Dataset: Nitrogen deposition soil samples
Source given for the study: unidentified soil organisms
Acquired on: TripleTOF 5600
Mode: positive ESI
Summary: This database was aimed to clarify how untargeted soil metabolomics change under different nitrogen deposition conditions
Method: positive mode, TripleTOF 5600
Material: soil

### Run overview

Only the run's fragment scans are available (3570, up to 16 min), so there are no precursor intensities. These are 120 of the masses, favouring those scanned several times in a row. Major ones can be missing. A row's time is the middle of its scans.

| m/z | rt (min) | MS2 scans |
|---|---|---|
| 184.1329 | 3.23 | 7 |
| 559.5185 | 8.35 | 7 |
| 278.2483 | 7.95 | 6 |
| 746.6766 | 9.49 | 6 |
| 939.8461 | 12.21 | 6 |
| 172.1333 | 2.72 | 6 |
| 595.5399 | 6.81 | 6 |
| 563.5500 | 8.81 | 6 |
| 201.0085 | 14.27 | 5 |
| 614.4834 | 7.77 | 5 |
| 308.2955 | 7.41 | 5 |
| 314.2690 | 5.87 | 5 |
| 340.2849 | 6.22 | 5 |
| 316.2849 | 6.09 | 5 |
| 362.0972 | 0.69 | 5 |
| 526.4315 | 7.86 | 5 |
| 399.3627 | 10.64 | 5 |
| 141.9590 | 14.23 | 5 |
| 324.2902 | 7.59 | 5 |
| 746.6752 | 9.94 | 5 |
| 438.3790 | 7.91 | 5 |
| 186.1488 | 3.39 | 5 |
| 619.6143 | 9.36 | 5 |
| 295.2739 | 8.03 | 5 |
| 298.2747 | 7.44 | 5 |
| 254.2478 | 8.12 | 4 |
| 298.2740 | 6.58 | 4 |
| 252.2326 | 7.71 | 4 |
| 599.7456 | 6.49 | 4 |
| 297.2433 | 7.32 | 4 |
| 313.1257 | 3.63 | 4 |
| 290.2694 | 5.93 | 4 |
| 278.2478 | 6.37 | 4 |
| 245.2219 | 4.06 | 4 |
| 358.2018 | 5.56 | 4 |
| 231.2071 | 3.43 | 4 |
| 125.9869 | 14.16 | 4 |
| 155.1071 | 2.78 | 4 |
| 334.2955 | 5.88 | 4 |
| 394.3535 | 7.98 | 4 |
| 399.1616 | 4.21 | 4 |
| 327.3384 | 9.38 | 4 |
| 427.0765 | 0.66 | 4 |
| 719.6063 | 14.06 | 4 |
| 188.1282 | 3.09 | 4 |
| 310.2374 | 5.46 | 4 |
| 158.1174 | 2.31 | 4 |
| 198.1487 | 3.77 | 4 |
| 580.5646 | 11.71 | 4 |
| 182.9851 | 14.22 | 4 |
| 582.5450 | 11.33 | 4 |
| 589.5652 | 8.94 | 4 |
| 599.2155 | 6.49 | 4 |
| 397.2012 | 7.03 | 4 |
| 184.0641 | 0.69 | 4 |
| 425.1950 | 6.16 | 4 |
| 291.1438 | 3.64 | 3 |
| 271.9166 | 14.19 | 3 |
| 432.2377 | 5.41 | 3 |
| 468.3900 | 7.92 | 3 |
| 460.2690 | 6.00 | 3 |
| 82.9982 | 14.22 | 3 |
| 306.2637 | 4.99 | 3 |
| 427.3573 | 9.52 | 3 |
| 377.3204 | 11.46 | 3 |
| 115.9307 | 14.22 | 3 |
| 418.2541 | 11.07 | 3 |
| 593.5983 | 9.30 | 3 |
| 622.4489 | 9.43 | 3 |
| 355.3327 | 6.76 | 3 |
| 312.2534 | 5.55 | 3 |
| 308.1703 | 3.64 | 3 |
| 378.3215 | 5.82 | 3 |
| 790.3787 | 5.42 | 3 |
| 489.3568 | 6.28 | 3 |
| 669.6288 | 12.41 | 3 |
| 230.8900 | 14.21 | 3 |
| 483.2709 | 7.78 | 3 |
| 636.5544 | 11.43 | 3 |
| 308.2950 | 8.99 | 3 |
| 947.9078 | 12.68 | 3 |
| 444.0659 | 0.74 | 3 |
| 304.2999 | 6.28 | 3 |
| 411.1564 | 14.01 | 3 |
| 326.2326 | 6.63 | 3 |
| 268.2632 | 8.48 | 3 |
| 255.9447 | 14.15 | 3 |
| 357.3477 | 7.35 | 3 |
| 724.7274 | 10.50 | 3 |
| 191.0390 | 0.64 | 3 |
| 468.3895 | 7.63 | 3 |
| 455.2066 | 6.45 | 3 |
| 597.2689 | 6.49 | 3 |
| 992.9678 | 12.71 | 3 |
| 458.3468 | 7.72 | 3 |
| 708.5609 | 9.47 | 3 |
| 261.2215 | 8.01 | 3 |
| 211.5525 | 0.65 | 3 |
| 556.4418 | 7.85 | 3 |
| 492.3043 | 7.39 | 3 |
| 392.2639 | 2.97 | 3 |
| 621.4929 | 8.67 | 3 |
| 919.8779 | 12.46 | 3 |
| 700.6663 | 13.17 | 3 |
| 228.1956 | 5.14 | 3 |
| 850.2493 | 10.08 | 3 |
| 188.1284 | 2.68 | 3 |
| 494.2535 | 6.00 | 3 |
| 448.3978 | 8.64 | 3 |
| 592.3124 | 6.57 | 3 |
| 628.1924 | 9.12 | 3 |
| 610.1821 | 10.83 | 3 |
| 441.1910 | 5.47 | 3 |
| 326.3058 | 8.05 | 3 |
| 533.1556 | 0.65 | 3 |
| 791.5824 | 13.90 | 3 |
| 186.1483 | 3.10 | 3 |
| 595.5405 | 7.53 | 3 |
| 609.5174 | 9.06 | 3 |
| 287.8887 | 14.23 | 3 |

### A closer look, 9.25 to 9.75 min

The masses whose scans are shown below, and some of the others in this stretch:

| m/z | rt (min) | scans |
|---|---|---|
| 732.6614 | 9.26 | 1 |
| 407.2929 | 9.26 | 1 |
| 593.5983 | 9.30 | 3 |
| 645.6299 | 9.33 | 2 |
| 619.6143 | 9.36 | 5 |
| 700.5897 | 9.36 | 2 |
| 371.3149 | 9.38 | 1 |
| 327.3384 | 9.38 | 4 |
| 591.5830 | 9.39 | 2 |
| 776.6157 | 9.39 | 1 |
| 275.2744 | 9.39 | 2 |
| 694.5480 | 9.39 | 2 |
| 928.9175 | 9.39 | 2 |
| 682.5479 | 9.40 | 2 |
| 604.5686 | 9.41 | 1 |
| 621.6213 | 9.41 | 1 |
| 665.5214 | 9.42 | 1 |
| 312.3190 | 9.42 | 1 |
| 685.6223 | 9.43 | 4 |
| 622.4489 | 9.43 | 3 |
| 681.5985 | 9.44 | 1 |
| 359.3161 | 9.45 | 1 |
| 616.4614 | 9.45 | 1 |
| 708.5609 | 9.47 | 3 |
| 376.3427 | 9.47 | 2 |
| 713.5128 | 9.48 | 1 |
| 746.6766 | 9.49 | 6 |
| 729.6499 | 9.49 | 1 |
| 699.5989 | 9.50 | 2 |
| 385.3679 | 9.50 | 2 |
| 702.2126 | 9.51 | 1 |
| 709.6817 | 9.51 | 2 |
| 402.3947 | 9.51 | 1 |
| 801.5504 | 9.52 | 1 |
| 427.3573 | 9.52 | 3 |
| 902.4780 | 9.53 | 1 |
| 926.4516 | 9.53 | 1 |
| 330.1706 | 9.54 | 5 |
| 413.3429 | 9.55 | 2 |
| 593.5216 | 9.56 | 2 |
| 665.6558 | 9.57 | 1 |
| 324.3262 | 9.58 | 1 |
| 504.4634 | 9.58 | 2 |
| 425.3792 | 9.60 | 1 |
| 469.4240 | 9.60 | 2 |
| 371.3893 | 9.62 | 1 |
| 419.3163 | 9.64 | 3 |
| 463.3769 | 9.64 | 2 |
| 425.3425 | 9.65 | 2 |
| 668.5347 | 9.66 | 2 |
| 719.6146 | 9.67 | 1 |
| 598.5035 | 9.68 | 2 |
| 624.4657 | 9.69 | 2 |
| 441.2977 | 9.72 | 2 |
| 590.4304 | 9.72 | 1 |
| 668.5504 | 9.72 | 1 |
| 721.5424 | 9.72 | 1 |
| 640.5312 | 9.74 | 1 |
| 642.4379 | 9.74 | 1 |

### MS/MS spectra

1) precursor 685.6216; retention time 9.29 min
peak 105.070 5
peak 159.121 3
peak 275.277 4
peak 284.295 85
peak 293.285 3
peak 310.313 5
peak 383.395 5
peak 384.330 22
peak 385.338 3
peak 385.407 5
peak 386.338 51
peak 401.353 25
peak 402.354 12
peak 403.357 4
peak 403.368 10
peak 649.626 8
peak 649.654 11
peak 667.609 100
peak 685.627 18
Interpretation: Ion C44H81N2O3+, likely [M+H]+ of C44H80N2O3; structure open. Likely class: Fatty Acyls.
Possible structures for C44H80N2O3 [M+H]+ (probability):
- 0.15 CCCCCCCCCCCCCCCCCC(=O)NCc1cccc(CNC(=O)CCCCCCCCCCC(O)CCCCCC)c1
- 0.03 CCCCCCCCCCCCCCCCCC(=O)NCc1cccc(CNC(=O)CCCCCCCCCCCCCCCCCO)c1 (in silico)
- 0.82 something else
Peak formulas, by exact mass:
- m/z 685.627 precursor
- m/z 667.609 C44H79N2O2+
- m/z 403.368 C26H47N2O+
- m/z 401.353 C26H45N2O+
- m/z 385.407 C25H53O2+
- m/z 384.330 C26H42NO+
- m/z 310.313 C20H40NO+
- m/z 284.295 C18H38NO+
- m/z 105.070 C8H9+

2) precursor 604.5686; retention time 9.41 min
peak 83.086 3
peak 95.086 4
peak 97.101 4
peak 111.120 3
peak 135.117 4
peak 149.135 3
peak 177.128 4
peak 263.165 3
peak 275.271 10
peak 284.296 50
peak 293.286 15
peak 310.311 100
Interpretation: Formula candidates: C39H74NO3+ 0.55. If C39H74NO3+: assigned product ions: 310.311 C20H40NO+, 293.286 C20H37O+, 284.296 C18H38NO+, 275.271 C20H35+, 97.101 C7H13+.

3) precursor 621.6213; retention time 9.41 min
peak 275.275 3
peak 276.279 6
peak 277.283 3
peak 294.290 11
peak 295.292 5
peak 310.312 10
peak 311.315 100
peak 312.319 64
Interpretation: Ion formula probably C40H79N2O2+. What was isolated is the M+2 isotope of that ion.

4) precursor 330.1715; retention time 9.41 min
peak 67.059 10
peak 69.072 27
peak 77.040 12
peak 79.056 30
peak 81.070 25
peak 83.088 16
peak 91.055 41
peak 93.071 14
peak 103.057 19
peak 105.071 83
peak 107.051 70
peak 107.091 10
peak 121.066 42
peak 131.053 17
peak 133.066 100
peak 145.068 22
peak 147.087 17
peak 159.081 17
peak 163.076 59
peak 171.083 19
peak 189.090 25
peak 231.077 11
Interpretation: Ion formula C19H24NO4+; adduct and structure open. This scan alone may not settle the call. Some main peaks are unassigned, so the spectrum may be mixed.

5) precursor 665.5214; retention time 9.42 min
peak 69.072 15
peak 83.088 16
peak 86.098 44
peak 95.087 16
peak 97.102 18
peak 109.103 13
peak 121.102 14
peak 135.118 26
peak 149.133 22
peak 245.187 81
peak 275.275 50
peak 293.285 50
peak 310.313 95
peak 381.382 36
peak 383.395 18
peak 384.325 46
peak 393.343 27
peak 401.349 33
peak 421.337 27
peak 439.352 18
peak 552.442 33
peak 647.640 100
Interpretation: Ion formula probably C37H69N4O6+. This scan alone may not settle the call.
Peak formulas, by exact mass:
- m/z 421.337 C20H45N4O5+
- m/z 401.349 C21H45N4O3+
- m/z 393.343 C19H45N4O4+
- m/z 381.382 C24H49N2O+
- m/z 310.313 C20H40NO+
- m/z 293.285 C20H37O+
- m/z 275.275 C20H35+
- m/z 245.187 C12H25N2O3+
- m/z 149.133 C11H17+
- m/z 135.118 C10H15+
- m/z 121.102 C9H13+
- m/z 97.102 C7H13+
- m/z 86.098 C5H12N+

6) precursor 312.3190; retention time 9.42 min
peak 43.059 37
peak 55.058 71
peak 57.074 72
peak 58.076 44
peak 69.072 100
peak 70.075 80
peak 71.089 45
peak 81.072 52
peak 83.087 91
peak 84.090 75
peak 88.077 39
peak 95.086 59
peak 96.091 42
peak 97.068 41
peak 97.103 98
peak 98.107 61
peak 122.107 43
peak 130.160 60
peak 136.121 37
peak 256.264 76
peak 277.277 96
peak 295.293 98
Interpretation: Neutral losses: NH3 to 295.293. Small ions: 97.103 C7H13+, 95.086 C7H11+, 88.077 C4H10NO+, 83.087 C6H11+.

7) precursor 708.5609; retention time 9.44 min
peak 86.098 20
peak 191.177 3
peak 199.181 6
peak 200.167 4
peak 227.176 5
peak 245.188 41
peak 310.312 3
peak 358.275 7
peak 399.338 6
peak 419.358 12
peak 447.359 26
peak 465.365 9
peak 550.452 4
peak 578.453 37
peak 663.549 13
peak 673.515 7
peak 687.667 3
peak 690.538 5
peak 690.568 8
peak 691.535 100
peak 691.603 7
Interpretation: Neutral losses: NH3 to 691.535. Small ions: 86.098 C5H12N+. Formula candidates: C44H74N3O4+ 0.16.

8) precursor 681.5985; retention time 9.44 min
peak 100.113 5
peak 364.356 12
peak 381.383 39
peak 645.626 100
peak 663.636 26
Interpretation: Neutral losses: HCl to 645.626. Small ions: 100.113 C6H14N+.

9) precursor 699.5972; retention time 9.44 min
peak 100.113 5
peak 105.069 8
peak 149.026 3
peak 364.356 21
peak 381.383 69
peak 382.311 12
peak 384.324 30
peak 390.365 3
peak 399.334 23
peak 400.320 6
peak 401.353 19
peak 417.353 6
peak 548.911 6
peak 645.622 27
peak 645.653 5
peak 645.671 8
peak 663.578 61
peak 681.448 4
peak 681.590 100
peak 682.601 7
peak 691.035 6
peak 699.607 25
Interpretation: Neutral losses: H2O to 681.590, 2 H2O to 663.578.

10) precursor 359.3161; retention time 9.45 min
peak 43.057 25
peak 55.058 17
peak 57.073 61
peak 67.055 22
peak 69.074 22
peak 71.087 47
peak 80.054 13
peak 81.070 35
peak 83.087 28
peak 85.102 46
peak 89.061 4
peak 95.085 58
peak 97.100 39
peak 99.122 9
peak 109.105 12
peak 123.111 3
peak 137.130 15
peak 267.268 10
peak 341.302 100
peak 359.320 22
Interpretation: Ion formula C21H43O4+; adduct and structure open. Likely class: Glycerolipids. This scan alone may not settle the call.
Peak formulas, by exact mass:
- m/z 359.320 precursor
- m/z 267.268 C18H35O+
- m/z 97.100 C7H13+
- m/z 95.085 C7H11+
- m/z 85.102 C6H13+
- m/z 83.087 C6H11+
- m/z 81.070 C6H9+
- m/z 71.087 C5H11+
- m/z 67.055 C5H7+

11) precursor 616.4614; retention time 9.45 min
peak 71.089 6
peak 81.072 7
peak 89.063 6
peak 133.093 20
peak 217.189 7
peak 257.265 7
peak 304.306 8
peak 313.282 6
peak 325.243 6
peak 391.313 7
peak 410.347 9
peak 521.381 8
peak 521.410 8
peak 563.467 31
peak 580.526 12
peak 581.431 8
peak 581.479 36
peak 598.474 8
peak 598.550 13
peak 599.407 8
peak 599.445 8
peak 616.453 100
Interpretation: Not annotated.

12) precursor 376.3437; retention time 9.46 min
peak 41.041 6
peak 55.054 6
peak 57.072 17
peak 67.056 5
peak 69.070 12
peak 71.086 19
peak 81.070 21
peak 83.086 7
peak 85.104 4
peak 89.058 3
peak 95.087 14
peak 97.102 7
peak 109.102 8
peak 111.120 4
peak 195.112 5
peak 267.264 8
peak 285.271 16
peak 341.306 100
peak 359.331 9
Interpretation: C21H42O4, [M+NH4]+: MG 18:0 or an isomer (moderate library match). The spectrum gives chain length, not branching or attachment site. Compound class: monoacylglycerol.
Peak formulas, by exact mass:
- m/z 341.306 C21H41O3+
- m/z 109.102 C8H13+
- m/z 97.102 C7H13+
- m/z 95.087 C7H11+
- m/z 83.086 C6H11+
- m/z 81.070 C6H9+
- m/z 71.086 C5H11+

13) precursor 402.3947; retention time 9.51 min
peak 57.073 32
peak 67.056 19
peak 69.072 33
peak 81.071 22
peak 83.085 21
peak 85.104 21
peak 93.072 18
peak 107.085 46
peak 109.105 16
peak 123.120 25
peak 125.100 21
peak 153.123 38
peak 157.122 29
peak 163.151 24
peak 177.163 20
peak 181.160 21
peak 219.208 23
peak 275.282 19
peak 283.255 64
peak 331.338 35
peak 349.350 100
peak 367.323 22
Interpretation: Ion formula probably C24H52NO3+. Some main peaks are unassigned, so the spectrum may be mixed.

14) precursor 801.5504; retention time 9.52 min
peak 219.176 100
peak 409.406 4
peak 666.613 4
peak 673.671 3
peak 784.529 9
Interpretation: Tentatively Irganox 3114, CC(C)(C)c1cc(Cn2c(=O)n(Cc3cc(C(C)(C)C)c(O)c(C(C)(C)C)c3)c(=O)n(Cc3cc(C(C)(C)C)c(O)c(C(C)(C)C)c3)c2=O)cc(C(C)(C)C)c1O (C48H69N3O6, [M+NH4]+). Likely class: Benzene and substituted derivatives.
Possible structures for C48H69N3O6 [M+NH4]+ (probability):
- 0.63 Irganox 3114, CC(C)(C)c1cc(Cn2c(=O)n(Cc3cc(C(C)(C)C)c(O)c(C(C)(C)C)c3)c(=O)n(Cc3cc(C(C)(C)C)c(O)c(C(C)(C)C)c3)c2=O)cc(C(C)(C)C)c1O
- 0.37 something else
Peak formulas, by exact mass:
- m/z 784.529 C48H70N3O6+
- m/z 409.406 C27H53O2+
- m/z 219.176 C15H23O+

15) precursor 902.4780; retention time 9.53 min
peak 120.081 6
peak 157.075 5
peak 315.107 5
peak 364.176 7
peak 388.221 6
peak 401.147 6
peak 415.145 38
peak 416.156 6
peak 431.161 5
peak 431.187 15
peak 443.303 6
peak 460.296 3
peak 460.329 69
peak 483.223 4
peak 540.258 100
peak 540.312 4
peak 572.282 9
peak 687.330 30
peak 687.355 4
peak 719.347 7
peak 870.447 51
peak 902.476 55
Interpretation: Neutral losses: CH4O to 870.447. Small ions: 120.081 C8H10N+.

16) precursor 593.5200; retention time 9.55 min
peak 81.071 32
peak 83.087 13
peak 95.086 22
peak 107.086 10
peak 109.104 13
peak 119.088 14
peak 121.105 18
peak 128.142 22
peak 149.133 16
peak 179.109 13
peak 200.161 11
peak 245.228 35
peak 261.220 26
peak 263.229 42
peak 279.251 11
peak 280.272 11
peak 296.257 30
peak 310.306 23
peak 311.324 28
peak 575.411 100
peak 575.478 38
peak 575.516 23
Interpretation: Small ions: 149.133 C11H17+, 128.142 C8H18N+, 107.086 C8H11+, 95.086 C7H11+, 83.087 C6H11+, 81.071 C6H9+.

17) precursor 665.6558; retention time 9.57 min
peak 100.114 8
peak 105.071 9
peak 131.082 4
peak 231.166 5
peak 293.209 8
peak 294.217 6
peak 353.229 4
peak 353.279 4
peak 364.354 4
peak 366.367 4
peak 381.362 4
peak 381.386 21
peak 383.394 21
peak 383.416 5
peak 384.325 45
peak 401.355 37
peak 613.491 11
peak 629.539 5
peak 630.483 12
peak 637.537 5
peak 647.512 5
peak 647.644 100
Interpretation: Ion formula C42H85N2O3+; adduct and structure open. This scan alone may not settle the call.

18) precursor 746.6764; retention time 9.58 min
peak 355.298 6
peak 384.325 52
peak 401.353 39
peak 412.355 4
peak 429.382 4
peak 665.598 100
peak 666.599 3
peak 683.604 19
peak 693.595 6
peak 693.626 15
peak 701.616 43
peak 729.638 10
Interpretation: Ion formula probably C46H88N3O4+. This ion alone may not settle the call.
Peak formulas, by exact mass:
- m/z 701.616 C44H81N2O4+
- m/z 693.626 C46H81N2O2+
- m/z 683.604 C44H79N2O3+
- m/z 665.598 C44H77N2O2+
- m/z 401.353 C26H45N2O+

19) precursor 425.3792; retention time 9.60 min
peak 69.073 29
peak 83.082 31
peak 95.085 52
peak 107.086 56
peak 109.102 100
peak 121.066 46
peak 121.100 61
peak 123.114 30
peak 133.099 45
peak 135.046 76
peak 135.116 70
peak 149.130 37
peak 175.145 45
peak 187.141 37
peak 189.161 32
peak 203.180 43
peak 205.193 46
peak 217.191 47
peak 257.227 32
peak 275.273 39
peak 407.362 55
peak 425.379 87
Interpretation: Ion formula C30H49O+; adduct and structure open.

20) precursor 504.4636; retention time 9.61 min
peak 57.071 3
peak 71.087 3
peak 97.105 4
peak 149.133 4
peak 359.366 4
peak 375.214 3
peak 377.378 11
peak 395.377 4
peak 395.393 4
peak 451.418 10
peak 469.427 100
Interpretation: Ion C29H62NO5+, likely [M+NH4]+ of C29H58O5; structure open. Likely class: Fatty Acyls.
Peak formulas, by exact mass:
- m/z 469.427 C29H57O4+
- m/z 451.418 C29H55O3+
- m/z 377.378 C26H49O+
- m/z 359.366 C26H47+
- m/z 149.133 C11H17+

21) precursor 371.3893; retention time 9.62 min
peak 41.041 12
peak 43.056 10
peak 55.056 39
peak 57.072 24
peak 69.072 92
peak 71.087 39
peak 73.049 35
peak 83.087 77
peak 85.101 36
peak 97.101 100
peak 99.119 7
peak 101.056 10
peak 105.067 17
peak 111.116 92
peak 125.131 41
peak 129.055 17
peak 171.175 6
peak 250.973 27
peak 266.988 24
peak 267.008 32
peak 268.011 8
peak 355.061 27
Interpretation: Ion C24H51O2+, likely [M+H]+ of C24H50O2; structure open. Some main peaks are unassigned, so the spectrum may be mixed.

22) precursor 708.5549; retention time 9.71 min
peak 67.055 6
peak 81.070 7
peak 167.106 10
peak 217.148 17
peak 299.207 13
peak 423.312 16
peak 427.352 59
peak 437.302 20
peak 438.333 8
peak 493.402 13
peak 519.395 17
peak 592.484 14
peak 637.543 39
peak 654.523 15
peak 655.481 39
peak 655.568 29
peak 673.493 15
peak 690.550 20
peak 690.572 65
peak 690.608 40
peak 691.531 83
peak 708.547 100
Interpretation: Ion formula probably C45H74NO5+.
Peak formulas, by exact mass:
- m/z 691.531 C45H71O5+
- m/z 690.550 C45H72NO4+
- m/z 654.523 C45H68NO2+
- m/z 592.484 C43H62N+
- m/z 493.402 C34H53O2+
- m/z 437.302 C29H41O3+
- m/z 423.312 C25H43O5+
- m/z 167.106 C10H15O2+
- m/z 81.070 C6H9+
- m/z 67.055 C5H7+

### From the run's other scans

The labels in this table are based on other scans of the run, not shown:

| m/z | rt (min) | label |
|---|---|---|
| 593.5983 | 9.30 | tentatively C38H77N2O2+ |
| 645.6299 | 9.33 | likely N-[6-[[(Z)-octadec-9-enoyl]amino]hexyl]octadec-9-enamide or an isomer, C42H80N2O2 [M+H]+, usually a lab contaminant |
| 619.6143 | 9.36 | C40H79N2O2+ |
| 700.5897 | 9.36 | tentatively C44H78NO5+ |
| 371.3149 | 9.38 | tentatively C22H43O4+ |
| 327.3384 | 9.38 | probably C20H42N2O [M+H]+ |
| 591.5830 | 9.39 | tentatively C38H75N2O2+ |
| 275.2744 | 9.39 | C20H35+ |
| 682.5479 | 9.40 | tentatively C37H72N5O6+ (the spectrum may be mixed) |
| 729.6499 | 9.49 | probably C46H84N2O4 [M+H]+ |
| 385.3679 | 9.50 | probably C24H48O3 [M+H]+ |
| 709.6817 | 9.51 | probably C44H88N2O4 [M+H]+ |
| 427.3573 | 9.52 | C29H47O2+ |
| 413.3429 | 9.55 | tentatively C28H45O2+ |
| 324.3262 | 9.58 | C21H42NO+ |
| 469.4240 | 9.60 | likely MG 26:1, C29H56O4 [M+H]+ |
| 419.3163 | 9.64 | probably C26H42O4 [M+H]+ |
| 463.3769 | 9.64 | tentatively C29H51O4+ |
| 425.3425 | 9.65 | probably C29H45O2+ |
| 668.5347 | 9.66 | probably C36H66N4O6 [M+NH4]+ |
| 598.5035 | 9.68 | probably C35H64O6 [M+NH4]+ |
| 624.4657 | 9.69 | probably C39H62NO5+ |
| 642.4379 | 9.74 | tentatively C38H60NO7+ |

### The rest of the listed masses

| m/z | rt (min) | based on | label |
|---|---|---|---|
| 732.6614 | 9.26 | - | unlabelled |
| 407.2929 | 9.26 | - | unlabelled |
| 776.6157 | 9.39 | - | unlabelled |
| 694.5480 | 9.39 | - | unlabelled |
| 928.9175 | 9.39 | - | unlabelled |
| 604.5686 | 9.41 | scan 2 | unlabelled |
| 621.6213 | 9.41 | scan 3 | perhaps an isotope peak of C40H79N2O2+ |
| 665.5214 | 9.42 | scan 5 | tentatively C37H69N4O6+ |
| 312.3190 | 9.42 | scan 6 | unlabelled |
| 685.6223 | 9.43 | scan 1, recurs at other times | probably C44H80N2O3 [M+H]+ (perhaps background, or a peak's tail) |
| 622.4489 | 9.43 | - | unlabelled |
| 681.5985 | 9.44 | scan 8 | unlabelled |
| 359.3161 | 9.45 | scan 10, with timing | probably [M+H]+ of the molecule that gives 376.3427 (tentatively MG 18:0 or an isomer) |
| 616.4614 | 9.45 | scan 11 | unlabelled |
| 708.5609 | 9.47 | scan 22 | tentatively C45H74NO5+ |
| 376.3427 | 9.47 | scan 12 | tentatively MG 18:0 or an isomer, C21H42O4 [M+NH4]+ |
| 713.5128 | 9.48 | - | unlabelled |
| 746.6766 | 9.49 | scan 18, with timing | probably [M+NH4]+ of the molecule that gives 729.6499 (C46H84N2O4) |
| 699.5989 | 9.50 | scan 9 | unlabelled |
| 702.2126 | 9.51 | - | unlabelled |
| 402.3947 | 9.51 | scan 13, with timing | probably [M+NH4]+ of the molecule that gives 385.3679 (C24H48O3) |
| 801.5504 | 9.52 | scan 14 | tentatively Irganox 3114, C48H69N3O6 [M+NH4]+, usually a lab contaminant |
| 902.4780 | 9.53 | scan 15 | unlabelled |
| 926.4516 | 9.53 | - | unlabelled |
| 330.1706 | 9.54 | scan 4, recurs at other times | probably C19H24NO4+ (the spectrum may be mixed) (perhaps background, or a peak's tail) |
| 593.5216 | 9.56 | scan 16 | unlabelled |
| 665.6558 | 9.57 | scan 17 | probably C42H85N2O3+ |
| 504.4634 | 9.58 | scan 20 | probably C29H58O5 [M+NH4]+ |
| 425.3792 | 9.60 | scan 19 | probably C30H49O+ |
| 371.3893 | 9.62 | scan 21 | probably C24H50O2 [M+H]+ (the spectrum may be mixed) |
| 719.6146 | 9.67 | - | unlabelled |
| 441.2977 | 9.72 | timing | probably [M+Na]+ of the molecule that gives 419.3163 (C26H42O4) |
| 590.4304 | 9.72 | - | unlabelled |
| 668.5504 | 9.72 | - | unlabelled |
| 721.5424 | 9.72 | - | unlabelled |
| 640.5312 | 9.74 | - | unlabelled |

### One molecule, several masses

- At 9.47 min, 2 masses probably come from one molecule, tentatively MG 18:0 or an isomer (C21H42O4): 376.3427 [M+NH4]+ and 359.3161 [M+H]+.
- At 9.49 min, 2 masses probably come from one molecule, C46H84N2O4: 729.6499 [M+H]+ and 746.6766 [M+NH4]+.
- At 9.50 min, 2 masses probably come from one molecule, C24H48O3: 385.3679 [M+H]+ and 402.3947 [M+NH4]+.
- At 9.64 min, 2 masses probably come from one molecule, C26H42O4: 419.3163 [M+H]+ and 441.2977 [M+Na]+.